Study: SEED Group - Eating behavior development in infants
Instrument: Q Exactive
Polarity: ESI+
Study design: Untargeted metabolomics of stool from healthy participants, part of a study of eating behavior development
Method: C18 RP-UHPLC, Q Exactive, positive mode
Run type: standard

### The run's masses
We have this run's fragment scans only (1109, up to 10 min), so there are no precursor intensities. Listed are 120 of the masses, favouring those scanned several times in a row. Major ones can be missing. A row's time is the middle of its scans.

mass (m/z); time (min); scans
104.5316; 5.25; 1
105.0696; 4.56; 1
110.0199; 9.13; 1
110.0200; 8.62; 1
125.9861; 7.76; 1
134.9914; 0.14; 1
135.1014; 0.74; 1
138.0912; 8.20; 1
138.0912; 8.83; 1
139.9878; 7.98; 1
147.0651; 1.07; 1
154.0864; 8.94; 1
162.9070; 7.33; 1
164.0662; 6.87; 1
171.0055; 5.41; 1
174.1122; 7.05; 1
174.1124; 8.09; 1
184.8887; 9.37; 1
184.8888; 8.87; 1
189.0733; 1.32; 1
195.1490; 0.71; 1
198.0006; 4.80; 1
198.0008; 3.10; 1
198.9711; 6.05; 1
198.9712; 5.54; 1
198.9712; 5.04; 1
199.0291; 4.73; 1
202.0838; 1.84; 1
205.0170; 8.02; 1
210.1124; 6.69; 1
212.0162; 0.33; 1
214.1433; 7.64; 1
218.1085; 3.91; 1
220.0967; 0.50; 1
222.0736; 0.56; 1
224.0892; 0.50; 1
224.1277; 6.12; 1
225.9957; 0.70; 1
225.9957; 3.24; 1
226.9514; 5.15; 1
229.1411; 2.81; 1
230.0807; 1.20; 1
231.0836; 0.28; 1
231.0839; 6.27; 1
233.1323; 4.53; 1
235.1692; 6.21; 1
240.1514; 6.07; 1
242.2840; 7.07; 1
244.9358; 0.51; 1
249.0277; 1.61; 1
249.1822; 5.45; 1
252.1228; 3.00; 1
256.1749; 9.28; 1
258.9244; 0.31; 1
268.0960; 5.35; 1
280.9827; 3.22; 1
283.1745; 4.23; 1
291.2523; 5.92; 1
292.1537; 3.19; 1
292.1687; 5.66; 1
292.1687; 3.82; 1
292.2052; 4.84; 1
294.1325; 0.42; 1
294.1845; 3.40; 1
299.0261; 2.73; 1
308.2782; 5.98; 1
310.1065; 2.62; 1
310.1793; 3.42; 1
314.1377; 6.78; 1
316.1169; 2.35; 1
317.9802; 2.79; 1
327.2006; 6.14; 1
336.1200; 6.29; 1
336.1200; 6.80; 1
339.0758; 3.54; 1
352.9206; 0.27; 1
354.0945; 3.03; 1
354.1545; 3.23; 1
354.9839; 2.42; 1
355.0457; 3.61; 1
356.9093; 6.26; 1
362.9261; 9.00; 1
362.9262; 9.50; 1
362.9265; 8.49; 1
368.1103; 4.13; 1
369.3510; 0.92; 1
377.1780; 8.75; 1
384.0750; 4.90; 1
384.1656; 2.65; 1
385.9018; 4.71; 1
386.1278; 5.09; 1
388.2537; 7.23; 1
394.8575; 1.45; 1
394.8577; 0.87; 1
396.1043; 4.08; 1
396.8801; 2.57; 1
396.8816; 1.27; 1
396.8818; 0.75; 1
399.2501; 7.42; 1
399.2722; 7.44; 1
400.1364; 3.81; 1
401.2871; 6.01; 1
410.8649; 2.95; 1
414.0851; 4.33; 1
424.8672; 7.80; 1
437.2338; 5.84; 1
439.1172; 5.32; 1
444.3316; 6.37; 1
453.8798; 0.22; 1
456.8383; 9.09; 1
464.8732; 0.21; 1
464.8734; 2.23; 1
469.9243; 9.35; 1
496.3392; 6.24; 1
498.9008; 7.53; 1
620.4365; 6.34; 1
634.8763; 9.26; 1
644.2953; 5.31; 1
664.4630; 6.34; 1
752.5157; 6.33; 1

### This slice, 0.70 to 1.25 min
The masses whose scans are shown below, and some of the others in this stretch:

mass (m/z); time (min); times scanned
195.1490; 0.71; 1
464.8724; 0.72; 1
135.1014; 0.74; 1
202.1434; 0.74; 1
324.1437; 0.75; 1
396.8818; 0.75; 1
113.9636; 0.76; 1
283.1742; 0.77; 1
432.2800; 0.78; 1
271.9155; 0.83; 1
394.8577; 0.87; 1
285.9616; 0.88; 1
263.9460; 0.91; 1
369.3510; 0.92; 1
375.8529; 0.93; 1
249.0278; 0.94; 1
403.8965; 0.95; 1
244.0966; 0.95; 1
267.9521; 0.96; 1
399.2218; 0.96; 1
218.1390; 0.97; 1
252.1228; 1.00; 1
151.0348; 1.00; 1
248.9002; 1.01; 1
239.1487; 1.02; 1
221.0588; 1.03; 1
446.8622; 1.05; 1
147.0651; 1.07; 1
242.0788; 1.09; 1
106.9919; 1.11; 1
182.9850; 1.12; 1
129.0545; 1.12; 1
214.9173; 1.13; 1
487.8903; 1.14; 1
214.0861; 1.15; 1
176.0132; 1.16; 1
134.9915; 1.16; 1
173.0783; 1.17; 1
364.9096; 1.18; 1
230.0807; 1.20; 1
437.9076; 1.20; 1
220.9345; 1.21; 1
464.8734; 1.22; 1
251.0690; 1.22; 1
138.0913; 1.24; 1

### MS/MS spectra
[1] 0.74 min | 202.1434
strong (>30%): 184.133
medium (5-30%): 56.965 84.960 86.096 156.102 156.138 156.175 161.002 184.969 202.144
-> Ion formula probably C10H20NO3+.
Peaks: m/z 86.096 C5H12N+; m/z 156.102 C8H14NO2+ loss of C2H6O; m/z 156.138 C9H18NO+ loss of CH2O2; m/z 184.133 C10H18NO2+ loss of H2O; m/z 202.144 C10H20NO3+ precursor

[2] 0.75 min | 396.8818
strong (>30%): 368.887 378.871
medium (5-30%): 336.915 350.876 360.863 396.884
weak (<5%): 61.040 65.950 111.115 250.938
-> Likely inorganic or metal-containing ion.

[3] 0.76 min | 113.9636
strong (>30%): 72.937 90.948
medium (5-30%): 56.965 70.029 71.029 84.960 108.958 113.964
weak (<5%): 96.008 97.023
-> Reads as iron adduct ion (FeC2H4NO+).

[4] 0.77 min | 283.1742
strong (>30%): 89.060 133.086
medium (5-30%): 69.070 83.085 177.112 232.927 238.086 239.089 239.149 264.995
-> [M+H]+ of C12H26O7; best candidate, uncertain: Hexaethylene glycol, OCCOCCOCCOCCOCCOCCO.
Peaks: m/z 69.070 C5H9+; m/z 83.085 C6H11+; m/z 89.060 C4H9O2+; m/z 133.086 C6H13O3+; m/z 177.112 C8H17O4+; m/z 239.149 C10H23O6+ loss of C2H4O
Chance of each structure for C12H26O7 [M+H]+: Hexaethylene glycol, OCCOCCOCCOCCOCCOCCO (0.61); none of these (0.39)

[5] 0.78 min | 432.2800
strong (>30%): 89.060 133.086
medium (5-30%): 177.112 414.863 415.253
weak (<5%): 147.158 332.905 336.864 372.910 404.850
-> [M+NH4]+ of C18H38O10, probably Nonaethylene glycol, OCCOCCOCCOCCOCCOCCOCCOCCOCCO. Likely class: Organooxygen compounds.
Peaks: m/z 89.060 C4H9O2+ (piece *CCOCCO); m/z 133.086 C6H13O3+ (piece *CCOCCOCCO); m/z 177.112 C8H17O4+ (piece *CCOCCOCCOCCO); m/z 415.253 C18H39O10+ loss of NH3
Chance of each structure for C18H38O10 [M+NH4]+: Nonaethylene glycol, OCCOCCOCCOCCOCCOCCOCCOCCOCCO (0.86); none of these (0.14)

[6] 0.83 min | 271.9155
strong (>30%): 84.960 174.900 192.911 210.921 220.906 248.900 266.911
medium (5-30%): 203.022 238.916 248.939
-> Likely inorganic or metal-containing ion.

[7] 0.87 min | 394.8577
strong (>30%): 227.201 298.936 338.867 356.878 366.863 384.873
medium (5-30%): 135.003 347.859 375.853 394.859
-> Likely inorganic or metal-containing ion.

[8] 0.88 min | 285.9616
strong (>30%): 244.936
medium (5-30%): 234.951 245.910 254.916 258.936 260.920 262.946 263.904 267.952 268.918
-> Likely inorganic or metal-containing ion.

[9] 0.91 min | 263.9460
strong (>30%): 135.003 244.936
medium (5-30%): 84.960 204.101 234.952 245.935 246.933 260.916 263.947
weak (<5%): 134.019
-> Likely inorganic or metal-containing ion.

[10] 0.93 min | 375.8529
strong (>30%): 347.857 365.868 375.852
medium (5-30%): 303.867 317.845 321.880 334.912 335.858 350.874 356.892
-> Likely inorganic or metal-containing ion.

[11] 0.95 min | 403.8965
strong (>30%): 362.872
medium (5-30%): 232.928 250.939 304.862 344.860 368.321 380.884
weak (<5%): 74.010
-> Likely inorganic or metal-containing ion.

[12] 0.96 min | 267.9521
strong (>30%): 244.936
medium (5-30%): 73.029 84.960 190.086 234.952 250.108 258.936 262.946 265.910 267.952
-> Likely inorganic or metal-containing ion.

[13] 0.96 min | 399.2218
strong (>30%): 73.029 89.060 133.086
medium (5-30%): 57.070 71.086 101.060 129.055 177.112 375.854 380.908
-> Ion formula probably C17H35O10+.
Peaks: m/z 57.070 C4H9+; m/z 71.086 C5H11+; m/z 73.029 C3H5O2+; m/z 89.060 C4H9O2+; m/z 101.060 C5H9O2+; m/z 129.055 C6H9O3+; m/z 133.086 C6H13O3+; m/z 177.112 C8H17O4+
Chance of each structure for C17H34O10 [M+H]+: O=C(O)CCOCCOCCOCCOCCOCCOCCOCCO (0.36); none of these (0.64)

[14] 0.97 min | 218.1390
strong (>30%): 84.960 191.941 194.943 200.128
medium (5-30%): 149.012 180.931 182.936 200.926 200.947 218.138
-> Ion formula probably C10H20NO4+.

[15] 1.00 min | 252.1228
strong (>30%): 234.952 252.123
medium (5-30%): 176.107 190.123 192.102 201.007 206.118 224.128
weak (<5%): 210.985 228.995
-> Ion formula probably C13H18NO4+.

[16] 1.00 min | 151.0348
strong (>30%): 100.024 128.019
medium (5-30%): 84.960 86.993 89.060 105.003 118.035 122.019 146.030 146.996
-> Reads as magnesium adduct ion (MgC5H7N2O2+). This scan alone may not settle the call.

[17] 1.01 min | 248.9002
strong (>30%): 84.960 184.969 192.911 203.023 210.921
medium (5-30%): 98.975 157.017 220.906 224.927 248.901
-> Likely inorganic or metal-containing ion.

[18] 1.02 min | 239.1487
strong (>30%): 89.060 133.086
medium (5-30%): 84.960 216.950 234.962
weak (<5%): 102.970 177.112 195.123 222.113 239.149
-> [M+H]+ of C10H22O6, probably pentaethylene glycol, OCCOCCOCCOCCOCCO. Likely class: Organooxygen compounds.
Peaks: m/z 89.060 C4H9O2+ (piece *CCOCCO); m/z 133.086 C6H13O3+ (piece *CCOCCOCCO); m/z 177.112 C8H17O4+ (piece *CCOCCOCCOCCO); m/z 195.123 C8H19O5+ loss of C2H4O; m/z 239.149 C10H23O6+ precursor
Chance of each structure for C10H22O6 [M+H]+: pentaethylene glycol, OCCOCCOCCOCCOCCO (0.87); none of these (0.13)

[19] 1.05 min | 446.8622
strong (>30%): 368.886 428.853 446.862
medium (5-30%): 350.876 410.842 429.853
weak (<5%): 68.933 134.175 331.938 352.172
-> Likely inorganic or metal-containing ion.

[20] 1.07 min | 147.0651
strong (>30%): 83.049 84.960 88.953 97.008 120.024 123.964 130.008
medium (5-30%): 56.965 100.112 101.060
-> C6H11O4+; most likely C6H10O4 as [M+H]+. No structure assigned. Some main peaks are unassigned, so the spectrum may be mixed.

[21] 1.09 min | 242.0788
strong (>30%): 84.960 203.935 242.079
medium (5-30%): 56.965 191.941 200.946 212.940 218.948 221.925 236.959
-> Ion formula probably C12H13NNaO3+. This ion alone may not settle the call. Some main peaks are unassigned, so the spectrum may be mixed.

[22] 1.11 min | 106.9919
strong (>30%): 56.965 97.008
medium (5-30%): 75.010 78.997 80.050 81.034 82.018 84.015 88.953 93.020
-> Reads as calcium adduct ion (CaC3H3N2+).

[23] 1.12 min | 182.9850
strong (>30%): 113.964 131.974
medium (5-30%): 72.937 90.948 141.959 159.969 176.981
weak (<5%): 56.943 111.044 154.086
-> Likely inorganic or metal-containing ion.

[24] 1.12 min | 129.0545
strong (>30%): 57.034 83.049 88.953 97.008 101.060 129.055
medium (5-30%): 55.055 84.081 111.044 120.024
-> Losses from the precursor: H2O to 111.044, CO to 101.060, CH2O2 to 83.049, C2H2O3 to 55.055. Low-mass fragments fit 111.044 C6H7O2+, 101.060 C5H9O2+, 83.049 C5H7O+, 57.034 C3H5O+, 55.055 C4H7+.

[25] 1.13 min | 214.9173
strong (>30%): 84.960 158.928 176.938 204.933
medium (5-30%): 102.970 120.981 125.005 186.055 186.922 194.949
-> Likely inorganic or metal-containing ion.

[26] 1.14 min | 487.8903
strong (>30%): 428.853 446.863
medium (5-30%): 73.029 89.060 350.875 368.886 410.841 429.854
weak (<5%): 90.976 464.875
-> Likely inorganic or metal-containing ion.

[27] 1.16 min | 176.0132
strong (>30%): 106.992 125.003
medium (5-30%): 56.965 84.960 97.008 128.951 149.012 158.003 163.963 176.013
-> Reads as calcium adduct ion (CaC6H6N3O+).

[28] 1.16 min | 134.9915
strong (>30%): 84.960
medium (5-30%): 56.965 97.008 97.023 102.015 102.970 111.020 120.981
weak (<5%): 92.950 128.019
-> Likely inorganic or metal-containing ion. This scan alone may not settle the call.

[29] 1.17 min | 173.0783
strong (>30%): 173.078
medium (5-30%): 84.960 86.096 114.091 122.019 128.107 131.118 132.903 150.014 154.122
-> Not annotated.

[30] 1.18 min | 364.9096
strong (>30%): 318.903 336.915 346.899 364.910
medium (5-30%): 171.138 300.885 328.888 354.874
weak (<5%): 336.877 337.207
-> Likely inorganic or metal-containing ion.

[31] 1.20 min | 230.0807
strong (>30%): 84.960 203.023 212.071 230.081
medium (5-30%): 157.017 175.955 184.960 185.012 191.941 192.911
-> Ion formula probably C13H12NO3+. This ion alone may not settle the call.

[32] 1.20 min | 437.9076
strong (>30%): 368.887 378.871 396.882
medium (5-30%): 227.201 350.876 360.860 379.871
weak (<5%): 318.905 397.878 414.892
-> Likely inorganic or metal-containing ion.

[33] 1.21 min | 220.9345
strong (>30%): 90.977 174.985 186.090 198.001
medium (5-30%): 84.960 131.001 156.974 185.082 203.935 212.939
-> Likely inorganic or metal-containing ion.

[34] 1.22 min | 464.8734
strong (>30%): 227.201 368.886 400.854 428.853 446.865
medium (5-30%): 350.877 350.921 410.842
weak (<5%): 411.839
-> Likely inorganic or metal-containing ion.

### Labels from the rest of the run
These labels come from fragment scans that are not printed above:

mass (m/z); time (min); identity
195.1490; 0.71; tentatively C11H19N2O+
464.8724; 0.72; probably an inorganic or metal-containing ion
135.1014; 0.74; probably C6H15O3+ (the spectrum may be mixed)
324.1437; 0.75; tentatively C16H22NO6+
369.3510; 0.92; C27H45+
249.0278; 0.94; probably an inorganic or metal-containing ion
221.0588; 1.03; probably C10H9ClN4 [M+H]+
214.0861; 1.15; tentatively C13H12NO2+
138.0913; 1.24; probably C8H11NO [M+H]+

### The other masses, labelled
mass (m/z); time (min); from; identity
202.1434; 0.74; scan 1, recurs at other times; tentatively C10H20NO3+ (perhaps background, or a peak's tail)
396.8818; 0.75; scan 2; probably an inorganic or metal-containing ion
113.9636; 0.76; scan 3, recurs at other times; probably an iron adduct ion (perhaps background, or a peak's tail)
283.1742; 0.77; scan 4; tentatively Hexaethylene glycol, C12H26O7 [M+H]+, usually a lab contaminant
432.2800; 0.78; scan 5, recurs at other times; likely Nonaethylene glycol, C18H38O10 [M+NH4]+, usually a lab contaminant (perhaps background, or a peak's tail)
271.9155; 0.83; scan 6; probably an inorganic or metal-containing ion
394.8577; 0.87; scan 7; probably an inorganic or metal-containing ion
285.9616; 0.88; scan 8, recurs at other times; probably an inorganic or metal-containing ion (perhaps background, or a peak's tail)
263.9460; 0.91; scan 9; probably an inorganic or metal-containing ion
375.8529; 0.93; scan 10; probably an inorganic or metal-containing ion
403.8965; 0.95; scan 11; probably an inorganic or metal-containing ion
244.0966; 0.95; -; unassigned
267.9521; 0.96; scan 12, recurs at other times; probably an inorganic or metal-containing ion (perhaps background, or a peak's tail)
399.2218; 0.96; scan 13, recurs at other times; tentatively C17H35O10+ (perhaps background, or a peak's tail)
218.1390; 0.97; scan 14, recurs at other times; tentatively C10H20NO4+ (perhaps background, or a peak's tail)
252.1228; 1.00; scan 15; tentatively C13H18NO4+
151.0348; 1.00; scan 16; probably a magnesium adduct ion
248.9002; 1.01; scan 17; probably an inorganic or metal-containing ion
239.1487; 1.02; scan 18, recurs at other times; likely pentaethylene glycol, C10H22O6 [M+H]+, usually a lab contaminant (perhaps background, or a peak's tail)
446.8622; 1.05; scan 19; probably an inorganic or metal-containing ion
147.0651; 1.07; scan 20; probably C6H10O4 [M+H]+ (the spectrum may be mixed)
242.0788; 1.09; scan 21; tentatively C12H13NNaO3+ (the spectrum may be mixed)
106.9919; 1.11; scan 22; probably a calcium adduct ion
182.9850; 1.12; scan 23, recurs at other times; probably an inorganic or metal-containing ion (perhaps background, or a peak's tail)
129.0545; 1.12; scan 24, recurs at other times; unassigned (perhaps background, or a peak's tail)
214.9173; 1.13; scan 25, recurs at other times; probably an inorganic or metal-containing ion (perhaps background, or a peak's tail)
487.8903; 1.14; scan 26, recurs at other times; probably an inorganic or metal-containing ion (perhaps background, or a peak's tail)
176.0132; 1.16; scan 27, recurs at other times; probably a calcium adduct ion (perhaps background, or a peak's tail)
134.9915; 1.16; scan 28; probably an inorganic or metal-containing ion
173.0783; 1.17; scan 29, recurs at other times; unassigned (perhaps background, or a peak's tail)
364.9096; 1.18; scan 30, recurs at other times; probably an inorganic or metal-containing ion (perhaps background, or a peak's tail)
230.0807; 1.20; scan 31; tentatively C13H12NO3+
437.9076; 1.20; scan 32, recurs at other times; probably an inorganic or metal-containing ion (perhaps background, or a peak's tail)
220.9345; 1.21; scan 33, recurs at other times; probably an inorganic or metal-containing ion (perhaps background, or a peak's tail)
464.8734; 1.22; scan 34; probably an inorganic or metal-containing ion
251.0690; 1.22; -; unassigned